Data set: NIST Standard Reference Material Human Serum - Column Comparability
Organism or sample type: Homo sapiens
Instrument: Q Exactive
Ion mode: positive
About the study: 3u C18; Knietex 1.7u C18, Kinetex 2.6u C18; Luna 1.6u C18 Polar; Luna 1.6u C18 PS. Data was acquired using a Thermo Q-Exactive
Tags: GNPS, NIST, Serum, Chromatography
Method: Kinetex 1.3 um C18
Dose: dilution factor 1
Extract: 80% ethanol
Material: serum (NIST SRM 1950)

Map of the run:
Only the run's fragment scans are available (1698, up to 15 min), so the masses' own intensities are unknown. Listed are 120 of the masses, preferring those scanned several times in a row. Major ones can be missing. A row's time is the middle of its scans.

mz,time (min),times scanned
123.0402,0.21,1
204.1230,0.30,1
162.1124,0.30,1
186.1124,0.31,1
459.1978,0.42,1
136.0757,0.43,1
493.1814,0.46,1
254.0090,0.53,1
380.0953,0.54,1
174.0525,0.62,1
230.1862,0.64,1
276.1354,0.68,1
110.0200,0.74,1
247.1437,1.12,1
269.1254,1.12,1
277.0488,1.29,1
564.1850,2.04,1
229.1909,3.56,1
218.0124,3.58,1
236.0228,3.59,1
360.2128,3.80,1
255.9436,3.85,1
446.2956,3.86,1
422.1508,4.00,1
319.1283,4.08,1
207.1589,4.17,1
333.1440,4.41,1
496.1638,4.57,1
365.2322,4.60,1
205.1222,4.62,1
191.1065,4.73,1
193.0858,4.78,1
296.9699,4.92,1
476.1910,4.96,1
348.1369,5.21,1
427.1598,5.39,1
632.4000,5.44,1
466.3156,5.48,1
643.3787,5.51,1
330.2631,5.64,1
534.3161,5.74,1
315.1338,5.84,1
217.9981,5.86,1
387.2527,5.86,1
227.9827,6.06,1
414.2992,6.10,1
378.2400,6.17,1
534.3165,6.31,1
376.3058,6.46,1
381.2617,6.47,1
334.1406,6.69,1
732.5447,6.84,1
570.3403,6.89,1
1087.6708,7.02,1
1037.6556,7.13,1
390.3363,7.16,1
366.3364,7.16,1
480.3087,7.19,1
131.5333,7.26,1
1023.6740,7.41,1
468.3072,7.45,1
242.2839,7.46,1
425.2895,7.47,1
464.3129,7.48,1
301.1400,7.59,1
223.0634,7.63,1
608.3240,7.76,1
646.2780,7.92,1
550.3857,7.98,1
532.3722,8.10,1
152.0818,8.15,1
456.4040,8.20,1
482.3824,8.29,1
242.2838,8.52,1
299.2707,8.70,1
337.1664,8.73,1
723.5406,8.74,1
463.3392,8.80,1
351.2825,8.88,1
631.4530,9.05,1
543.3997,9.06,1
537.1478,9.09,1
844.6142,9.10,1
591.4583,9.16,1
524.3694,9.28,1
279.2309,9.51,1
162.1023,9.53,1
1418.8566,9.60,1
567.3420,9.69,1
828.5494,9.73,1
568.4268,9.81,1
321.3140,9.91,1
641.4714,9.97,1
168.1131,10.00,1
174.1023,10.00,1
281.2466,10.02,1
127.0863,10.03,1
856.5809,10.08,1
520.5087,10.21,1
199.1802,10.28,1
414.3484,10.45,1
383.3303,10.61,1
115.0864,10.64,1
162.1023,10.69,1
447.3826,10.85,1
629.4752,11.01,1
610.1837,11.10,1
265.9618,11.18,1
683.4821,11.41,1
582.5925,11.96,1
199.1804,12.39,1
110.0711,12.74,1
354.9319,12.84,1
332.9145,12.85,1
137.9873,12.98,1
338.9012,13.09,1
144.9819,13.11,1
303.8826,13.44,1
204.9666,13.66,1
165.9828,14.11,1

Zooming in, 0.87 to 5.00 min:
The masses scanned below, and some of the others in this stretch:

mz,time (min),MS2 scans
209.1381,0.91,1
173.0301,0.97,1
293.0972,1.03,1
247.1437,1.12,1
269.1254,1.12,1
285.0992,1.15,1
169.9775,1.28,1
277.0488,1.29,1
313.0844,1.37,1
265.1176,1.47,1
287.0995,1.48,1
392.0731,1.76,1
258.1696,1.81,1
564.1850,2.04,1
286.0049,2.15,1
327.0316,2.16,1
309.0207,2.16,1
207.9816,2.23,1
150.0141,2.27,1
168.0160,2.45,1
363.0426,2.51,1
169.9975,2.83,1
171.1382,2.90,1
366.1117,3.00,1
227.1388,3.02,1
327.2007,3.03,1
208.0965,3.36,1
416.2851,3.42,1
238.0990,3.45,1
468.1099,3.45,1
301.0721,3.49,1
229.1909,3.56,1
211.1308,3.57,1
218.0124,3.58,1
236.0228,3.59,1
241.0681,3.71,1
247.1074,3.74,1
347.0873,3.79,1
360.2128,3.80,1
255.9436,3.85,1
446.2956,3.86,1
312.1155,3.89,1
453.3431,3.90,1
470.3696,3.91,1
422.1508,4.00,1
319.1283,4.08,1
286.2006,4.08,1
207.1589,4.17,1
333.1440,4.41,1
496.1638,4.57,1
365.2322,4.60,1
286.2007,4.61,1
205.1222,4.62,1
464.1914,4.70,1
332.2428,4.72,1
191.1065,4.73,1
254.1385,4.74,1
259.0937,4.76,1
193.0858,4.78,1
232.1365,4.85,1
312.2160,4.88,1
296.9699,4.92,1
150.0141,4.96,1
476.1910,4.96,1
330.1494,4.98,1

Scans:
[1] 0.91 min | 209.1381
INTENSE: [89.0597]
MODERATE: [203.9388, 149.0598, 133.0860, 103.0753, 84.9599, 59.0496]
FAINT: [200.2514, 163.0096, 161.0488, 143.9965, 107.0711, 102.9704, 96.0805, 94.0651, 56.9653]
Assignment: C9H21O5+; most likely C9H20O5 as [M+H]+. No structure assigned. Likely class: Organooxygen compounds.
Peak formulas, by exact mass:
  59.0496 C3H7O+
  89.0597 C4H9O2+
  103.0753 C5H11O2+
  107.0711 C4H11O3+
  133.0860 C6H13O3+ loss of C3H8O2
Chance of each structure for C9H20O5 [M+H]+:
  0.11 COCCOCCOCCOCCO
  0.07 2-[2-[2-(2-hydroxyethoxy)ethoxy]ethoxy]propan-1-ol, CC(CO)OCCOCCOCCO (in silico)
  0.04 3-[2-[2-(2-hydroxyethoxy)ethoxy]ethoxy]propan-1-ol, OCCCOCCOCCOCCO (in silico)
  0.78 not listed

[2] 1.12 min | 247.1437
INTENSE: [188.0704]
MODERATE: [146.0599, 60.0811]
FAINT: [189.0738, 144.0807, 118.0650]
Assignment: Putatively Hypaphorine (C14H18N2O2, [M+H]+): C[N+](C)(C)C(Cc1c[nH]c2ccccc12)C(=O)[O-].
Peak formulas, by exact mass:
  60.0811 C3H10N+ protonated trimethylamine
  118.0650 C8H8N+
  144.0807 C10H10N+
  146.0599 C9H8NO+
  188.0704 C11H10NO2+ loss of C3H9N

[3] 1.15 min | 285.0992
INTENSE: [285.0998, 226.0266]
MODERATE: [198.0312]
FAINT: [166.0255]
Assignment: Elutes with scan 2, and the two masses fit one molecule, C14H18N2O2, as [M+H]+ there and [M+K]+ here. The ion is then C14H18KN2O2+.
Peak formulas, by exact mass:
  166.0255 C6H9KNO2+
  198.0312 C10H9KNO+ loss of C4H9NO
  226.0266 C11H9KNO2+ loss of C3H9N
  285.0998 C14H18KN2O2+ precursor

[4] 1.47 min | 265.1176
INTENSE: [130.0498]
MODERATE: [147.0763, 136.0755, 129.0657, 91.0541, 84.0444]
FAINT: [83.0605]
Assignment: Phenylacetylglutamine, C13H16N2O4, [M+H]+, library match (level 2). SMILES NC(=O)CCC(NC(=O)Cc1ccccc1)C(=O)O. Compound class: Organic acids and derivatives / Carboxylic acids and derivatives.
Peak formulas, by exact mass:
  83.0605 C4H7N2+
  84.0444 C4H6NO+
  91.0541 C7H7+ benzyl/tropylium
  129.0657 C5H9N2O2+
  130.0498 C5H8NO3+
  136.0755 C8H10NO+
  147.0763 C5H11N2O3+

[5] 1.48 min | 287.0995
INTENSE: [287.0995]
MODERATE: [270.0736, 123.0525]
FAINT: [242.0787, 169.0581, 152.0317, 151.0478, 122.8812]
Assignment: Appears at about the same time as scan 4, and the two masses fit one molecule, C13H16N2O4, as [M+H]+ there and [M+Na]+ here. Putatively Phenylacetylglutamine (C13H16N2O4, [M+Na]+): NC(=O)CCC(NC(=O)Cc1ccccc1)C(=O)O. Compound class: Organic acids and derivatives > Carboxylic acids and derivatives.
Peak formulas, by exact mass:
  123.0525 C4H8N2NaO+
  151.0478 C5H8N2NaO2+
  152.0317 C5H7NNaO3+
  169.0581 C5H10N2NaO3+
  270.0736 C13H13NNaO4+ loss of NH3
  287.0995 C13H16N2NaO4+ precursor

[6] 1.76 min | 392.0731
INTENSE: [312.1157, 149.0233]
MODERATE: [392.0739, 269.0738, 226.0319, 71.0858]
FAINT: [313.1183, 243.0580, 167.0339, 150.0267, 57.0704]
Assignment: C17H18N3O4S2+; most likely C17H17N3O4S2 as [M+H]+. No structure assigned. Likely class: Benzothiazepines.
Peak formulas, by exact mass:
  57.0704 C4H9+
  71.0858 C5H11+
  149.0233 C8H5O3+
  167.0339 C8H7O4+
  243.0580 C13H11N2OS+
  269.0738 C15H13N2OS+
  312.1157 C17H18N3OS+ loss of SO3
  392.0739 C17H18N3O4S2+ precursor
Chance of each structure for C17H17N3O4S2 [M+H]+:
  0.18 O=S(=O)(O)Oc1ccc2c(c1)Sc1ccccc1C(N1CCNCC1)=N2 (in silico)
  0.82 not listed

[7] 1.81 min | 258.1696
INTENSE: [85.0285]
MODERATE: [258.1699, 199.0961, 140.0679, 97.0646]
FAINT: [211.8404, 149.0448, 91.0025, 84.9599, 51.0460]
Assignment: Composition C13H24NO4+; not identified further. Likely class: Fatty Acyls.
Peak formulas, by exact mass:
  85.0285 C4H5O2+
  91.0025 C2H3O4+
  97.0646 C6H9O+
  199.0961 C10H15O4+ loss of C3H9N
  258.1699 C13H24NO4+ precursor

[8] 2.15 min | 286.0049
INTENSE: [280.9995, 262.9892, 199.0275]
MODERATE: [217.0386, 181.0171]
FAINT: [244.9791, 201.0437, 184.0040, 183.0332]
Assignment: Likely calcium adduct ion: CaC9H12NO5S+.

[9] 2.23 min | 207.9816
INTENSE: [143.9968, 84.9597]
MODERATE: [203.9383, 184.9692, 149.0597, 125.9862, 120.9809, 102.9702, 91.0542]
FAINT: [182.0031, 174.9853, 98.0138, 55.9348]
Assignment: Likely inorganic or metal-containing ion.

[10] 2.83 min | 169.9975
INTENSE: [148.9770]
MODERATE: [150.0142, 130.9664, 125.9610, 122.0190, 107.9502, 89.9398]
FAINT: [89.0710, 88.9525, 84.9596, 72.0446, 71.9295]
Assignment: Likely inorganic or metal-containing ion.

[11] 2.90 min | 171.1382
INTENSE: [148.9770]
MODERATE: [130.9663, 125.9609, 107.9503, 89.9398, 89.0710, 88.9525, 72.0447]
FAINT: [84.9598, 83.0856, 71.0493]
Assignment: Best ion formula, uncertain: C10H19O2+. The call may need more than this one scan. Much of the strong signal is not assigned to this ion.

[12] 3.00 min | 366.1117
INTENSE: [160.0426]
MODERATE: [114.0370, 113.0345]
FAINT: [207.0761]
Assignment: C16H20N3O5S+; most likely C16H19N3O5S as [M+H]+. No structure assigned. Likely class: Peptidomimetics.
Peak formulas, by exact mass:
  113.0345 C4H5N2O2+
  114.0370 C5H8NS+
  160.0426 C6H10NO2S+
  207.0761 C10H11N2O3+
Chance of each structure for C16H19N3O5S [M+H]+:
  0.18 amoxicillin diketopiperazine, CC1(C)SC(C2NC(=O)C(c3ccc(O)cc3)NC2=O)NC1C(=O)O
  0.82 not listed

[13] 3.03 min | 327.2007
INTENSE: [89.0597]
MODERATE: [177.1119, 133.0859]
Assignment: heptaethylene glycol, OCCOCCOCCOCCOCCOCCOCCO; C14H30O8, [M+H]+. No standard was run. Likely class: Organooxygen compounds.
Peak formulas, by exact mass:
  89.0597 C4H9O2+
  133.0859 C6H13O3+
  177.1119 C8H17O4+
Chance of each structure for C14H30O8 [M+H]+:
  0.96 heptaethylene glycol, OCCOCCOCCOCCOCCOCCOCCO
  0.04 not listed

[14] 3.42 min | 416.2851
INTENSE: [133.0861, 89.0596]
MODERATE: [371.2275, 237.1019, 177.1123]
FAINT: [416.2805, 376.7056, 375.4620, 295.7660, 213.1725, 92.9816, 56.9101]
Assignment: C18H42NO9+; most likely C18H38O9 as [M+NH4]+. No structure assigned.
Peak formulas, by exact mass:
  89.0596 C4H9O2+
  133.0861 C6H13O3+
  177.1123 C8H17O4+
  371.2275 C16H35O9+ loss of C2H7N
  416.2805 C18H42NO9+ precursor
Chance of each structure for C18H38O9 [M+NH4]+:
  0.23 3,6,9,12,15,18,21,24-octaoxahexacosan-1-ol, CCOCCOCCOCCOCCOCCOCCOCCOCCO
  0.77 not listed

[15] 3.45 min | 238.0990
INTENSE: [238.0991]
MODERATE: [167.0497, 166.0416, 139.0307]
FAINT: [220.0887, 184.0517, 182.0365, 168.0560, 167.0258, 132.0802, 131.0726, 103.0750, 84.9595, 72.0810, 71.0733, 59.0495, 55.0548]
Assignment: [M+H-H2O]+ of Radafaxine (C13H18ClNO2); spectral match. CC1NC(C)(C)COC1(O)c1cccc(Cl)c1 Alternative with the same formula: hydroxybupropion (CC(NC(C)(C)CO)C(=O)c1cccc(Cl)c1). (Organoheterocyclic compounds > Oxazinanes).
Peak formulas, by exact mass:
  55.0548 C4H7+
  72.0810 C4H10N+
  131.0726 C9H9N+•
  132.0802 C9H10N+
  139.0307 C8H8Cl+ loss of C5H9NO
  166.0416 C9H9ClN+ loss of C4H8O
  167.0258 C9H8ClO+ loss of C4H9N
  167.0497 C9H10ClN+•
  182.0365 C9H9ClNO+ loss of C4H8
  184.0517 C9H11ClNO+ loss of C4H6
  220.0887 C13H15ClN+ loss of H2O
  238.0991 C13H17ClNO+ precursor

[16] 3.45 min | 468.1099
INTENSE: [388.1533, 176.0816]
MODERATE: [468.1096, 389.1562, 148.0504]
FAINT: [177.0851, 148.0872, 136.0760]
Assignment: C19H23ClN5O5S+; most likely C19H22ClN5O5S as [M+H]+. No structure assigned. Likely class: Diazinanes.
Peak formulas, by exact mass:
  136.0760 C8H10NO+
  148.0504 C7H6N3O+
  148.0872 C8H10N3+
  176.0816 C9H10N3O+
  388.1533 C19H23ClN5O2+ loss of SO3
  468.1096 C19H23ClN5O5S+ precursor
Chance of each structure for C19H22ClN5O5S [M+H]+:
  0.14 O=c1n(CCCN2CCN(c3ccc(OS(=O)(=O)O)c(Cl)c3)CC2)nc2ccccn12 (in silico)
  0.08 O=c1n(CCCN2CCN(c3ccc(Cl)c(OS(=O)(=O)O)c3)CC2)nc2ccccn12 (in silico)
  0.78 not listed

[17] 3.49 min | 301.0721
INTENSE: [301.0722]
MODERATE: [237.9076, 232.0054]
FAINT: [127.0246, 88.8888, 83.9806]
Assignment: [M+Na]+ of C12H14N4O2S, probably Sulfisomidine, Cc1cc(NS(=O)(=O)c2ccc(N)cc2)nc(C)n1. This scan alone may not settle the call.
Chance of each structure for C12H14N4O2S [M+Na]+:
  0.72 Sulfisomidine, Cc1cc(NS(=O)(=O)c2ccc(N)cc2)nc(C)n1
  0.28 not listed

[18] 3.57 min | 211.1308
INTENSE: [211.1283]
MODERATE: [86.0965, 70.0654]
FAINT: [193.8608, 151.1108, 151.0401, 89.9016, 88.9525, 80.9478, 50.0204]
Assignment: Losses from the precursor: C2H4O2 to 151.1108. By mass alone: 86.0965 C5H12N+.

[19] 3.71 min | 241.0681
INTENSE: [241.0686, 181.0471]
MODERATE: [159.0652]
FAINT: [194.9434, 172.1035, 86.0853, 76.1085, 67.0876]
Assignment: [M+Na]+ of C9H14O6, probably triacetin, CC(=O)OCC(COC(C)=O)OC(C)=O. Likely class: Glycerolipids.
Peak formulas, by exact mass:
  159.0652 C7H11O4+ loss of C2H3NaO2
  181.0471 C7H10NaO4+ loss of C2H4O2
  241.0686 C9H14NaO6+ precursor
Chance of each structure for C9H14O6 [M+Na]+:
  0.89 triacetin, CC(=O)OCC(COC(C)=O)OC(C)=O
  0.11 not listed

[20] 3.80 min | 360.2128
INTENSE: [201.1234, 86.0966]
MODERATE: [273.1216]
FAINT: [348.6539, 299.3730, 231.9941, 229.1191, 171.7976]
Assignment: [M+H]+ of C16H29N3O6; a weak lead is Asp-Leu-Ile, CCC(C)C(NC(=O)C(CC(C)C)NC(=O)C(N)CC(=O)O)C(=O)O or something close to it.
Peak formulas, by exact mass:
  86.0966 C5H12N+
  201.1234 C9H17N2O3+
  229.1191 C10H17N2O4+
  273.1216 C12H19NO6+•

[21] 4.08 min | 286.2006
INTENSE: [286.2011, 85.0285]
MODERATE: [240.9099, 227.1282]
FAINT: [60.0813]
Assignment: Best ion formula, uncertain: C15H28NO4+. Likely class: Fatty Acyls.
Peak formulas, by exact mass:
  60.0813 C3H10N+
  85.0285 C4H5O2+
  227.1282 C12H19O4+ loss of C3H9N
  286.2011 C15H28NO4+ precursor

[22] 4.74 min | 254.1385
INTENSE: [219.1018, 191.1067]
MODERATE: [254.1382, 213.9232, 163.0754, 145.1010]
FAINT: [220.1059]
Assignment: Ibuprofen carboxy acid, CC(Cc1ccc(C(C)C(=O)O)cc1)C(=O)O; C13H16O4, [M+NH4]+. No standard was run. Likely class: Phenylpropanoic acids.
Peak formulas, by exact mass:
  145.1010 C11H13+
  163.0754 C10H11O2+ loss of C3H9NO2
  191.1067 C12H15O2+ loss of CH5NO2
  219.1018 C13H15O3+ loss of H2O + NH3
  254.1382 C13H20NO4+ precursor
Chance of each structure for C13H16O4 [M+NH4]+:
  0.92 Ibuprofen carboxy acid, CC(Cc1ccc(C(C)C(=O)O)cc1)C(=O)O
  0.08 not listed

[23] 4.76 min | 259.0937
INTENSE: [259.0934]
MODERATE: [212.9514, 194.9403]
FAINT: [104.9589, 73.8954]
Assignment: Comes out with scan 22, and together they fit one molecule, C13H16O4, as [M+NH4]+ there and [M+Na]+ here. The ion is then C13H16NaO4+.

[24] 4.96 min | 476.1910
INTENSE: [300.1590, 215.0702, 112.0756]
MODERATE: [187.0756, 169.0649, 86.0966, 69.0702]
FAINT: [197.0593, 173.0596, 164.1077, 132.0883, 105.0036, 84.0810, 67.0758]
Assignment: C24H30NO9+; most likely C24H29NO9 as [M+H]+. No structure assigned.
Peak formulas, by exact mass:
  69.0702 C5H9+
  84.0810 C5H10N+
  86.0966 C5H12N+
  112.0756 C6H10NO+
  164.1077 C10H14NO+
  169.0649 C12H9O+
  173.0596 C11H9O2+
  187.0756 C12H11O2+
  197.0593 C13H9O2+
  215.0702 C13H11O3+
  300.1590 C18H22NO3+

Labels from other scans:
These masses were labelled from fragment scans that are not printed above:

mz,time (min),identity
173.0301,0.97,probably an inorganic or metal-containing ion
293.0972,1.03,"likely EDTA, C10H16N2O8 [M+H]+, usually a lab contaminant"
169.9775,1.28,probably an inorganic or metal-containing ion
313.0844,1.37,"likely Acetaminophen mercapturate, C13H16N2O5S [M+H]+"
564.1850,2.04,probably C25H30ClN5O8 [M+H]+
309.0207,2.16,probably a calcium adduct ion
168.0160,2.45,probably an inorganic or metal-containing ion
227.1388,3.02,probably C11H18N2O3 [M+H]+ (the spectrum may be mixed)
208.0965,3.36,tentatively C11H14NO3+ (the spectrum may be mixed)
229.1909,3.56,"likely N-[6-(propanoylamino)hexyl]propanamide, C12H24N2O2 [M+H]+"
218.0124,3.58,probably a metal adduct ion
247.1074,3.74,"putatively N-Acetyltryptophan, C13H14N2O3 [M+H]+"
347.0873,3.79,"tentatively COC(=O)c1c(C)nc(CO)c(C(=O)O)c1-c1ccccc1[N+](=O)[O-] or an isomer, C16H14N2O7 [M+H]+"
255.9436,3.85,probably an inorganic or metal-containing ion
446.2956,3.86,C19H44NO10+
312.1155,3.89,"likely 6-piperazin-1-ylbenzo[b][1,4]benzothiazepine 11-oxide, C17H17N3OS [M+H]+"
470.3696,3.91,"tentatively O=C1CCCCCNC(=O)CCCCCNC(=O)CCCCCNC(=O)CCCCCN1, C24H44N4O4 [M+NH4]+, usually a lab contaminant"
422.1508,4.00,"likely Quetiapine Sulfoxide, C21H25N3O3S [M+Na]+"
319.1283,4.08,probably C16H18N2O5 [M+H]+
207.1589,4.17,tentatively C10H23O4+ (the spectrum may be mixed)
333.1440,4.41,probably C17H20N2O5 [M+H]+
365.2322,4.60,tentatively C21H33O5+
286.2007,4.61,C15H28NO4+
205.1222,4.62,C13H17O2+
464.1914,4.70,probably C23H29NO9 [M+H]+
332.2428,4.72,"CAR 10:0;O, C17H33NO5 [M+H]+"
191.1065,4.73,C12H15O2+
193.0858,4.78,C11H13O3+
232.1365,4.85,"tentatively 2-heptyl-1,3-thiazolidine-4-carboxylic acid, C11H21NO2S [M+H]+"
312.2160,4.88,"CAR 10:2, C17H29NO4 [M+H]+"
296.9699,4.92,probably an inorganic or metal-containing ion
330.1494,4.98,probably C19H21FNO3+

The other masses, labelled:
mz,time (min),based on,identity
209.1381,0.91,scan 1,probably C9H20O5 [M+H]+
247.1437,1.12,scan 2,"putatively Hypaphorine, C14H18N2O2 [M+H]+"
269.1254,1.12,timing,probably [M+Na]+ of the molecule that gives 247.1437 (putatively Hypaphorine)
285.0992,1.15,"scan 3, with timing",probably [M+K]+ of the molecule that gives 247.1437 (putatively Hypaphorine)
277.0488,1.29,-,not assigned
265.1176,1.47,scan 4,"putatively Phenylacetylglutamine, C13H16N2O4 [M+H]+"
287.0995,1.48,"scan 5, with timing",probably [M+Na]+ of the molecule that gives 265.1176 (putatively Phenylacetylglutamine)
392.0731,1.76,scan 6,probably C17H17N3O4S2 [M+H]+
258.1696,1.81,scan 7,C13H24NO4+
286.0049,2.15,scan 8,probably a calcium adduct ion
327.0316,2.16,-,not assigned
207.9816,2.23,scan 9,probably an inorganic or metal-containing ion
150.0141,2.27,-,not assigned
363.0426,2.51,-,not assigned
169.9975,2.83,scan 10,probably an inorganic or metal-containing ion
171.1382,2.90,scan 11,tentatively C10H19O2+ (the spectrum may be mixed)
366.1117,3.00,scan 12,probably C16H19N3O5S [M+H]+
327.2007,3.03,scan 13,"heptaethylene glycol, C14H30O8 [M+H]+, usually a lab contaminant"
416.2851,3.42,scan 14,probably C18H38O9 [M+NH4]+
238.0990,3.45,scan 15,"putatively Radafaxine or an isomer, C13H18ClNO2 [M+H-H2O]+"
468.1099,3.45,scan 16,probably C19H22ClN5O5S [M+H]+
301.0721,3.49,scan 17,"likely Sulfisomidine, C12H14N4O2S [M+Na]+, often an added standard"
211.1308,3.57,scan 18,not assigned
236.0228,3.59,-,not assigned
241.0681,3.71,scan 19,"likely triacetin, C9H14O6 [M+Na]+"
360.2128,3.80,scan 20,"tentatively Asp-Leu-Ile or an isomer, C16H29N3O6 [M+H]+"
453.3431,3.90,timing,"probably [M+H]+ of the molecule that gives 470.3696 (tentatively O=C1CCCCCNC(=O)CCCCCNC(=O)CCCCCNC(=O)CCCCCN1), usually a lab contaminant"
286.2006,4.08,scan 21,tentatively C15H28NO4+
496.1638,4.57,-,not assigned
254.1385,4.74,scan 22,"Ibuprofen carboxy acid, C13H16O4 [M+NH4]+"
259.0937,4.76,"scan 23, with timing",probably [M+Na]+ of the molecule that gives 254.1385 (Ibuprofen carboxy acid)
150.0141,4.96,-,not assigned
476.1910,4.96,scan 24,probably C24H29NO9 [M+H]+

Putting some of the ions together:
- At 1.12 min, 3 masses probably come from one molecule, putatively Hypaphorine (C14H18N2O2): 247.1437 [M+H]+, 269.1254 [M+Na]+ and 285.0992 [M+K]+.
- At 1.47 min, 2 masses probably come from one molecule, putatively Phenylacetylglutamine (C13H16N2O4): 265.1176 [M+H]+ and 287.0995 [M+Na]+.
- At 3.91 min, 2 masses probably come from one molecule, tentatively O=C1CCCCCNC(=O)CCCCCNC(=O)CCCCCNC(=O)CCCCCN1 (C24H44N4O4), usually a lab contaminant: 470.3696 [M+NH4]+ and 453.3431 [M+H]+.
- At 4.74 min, 2 masses probably come from one molecule, Ibuprofen carboxy acid (C13H16O4): 254.1385 [M+NH4]+ and 259.0937 [M+Na]+.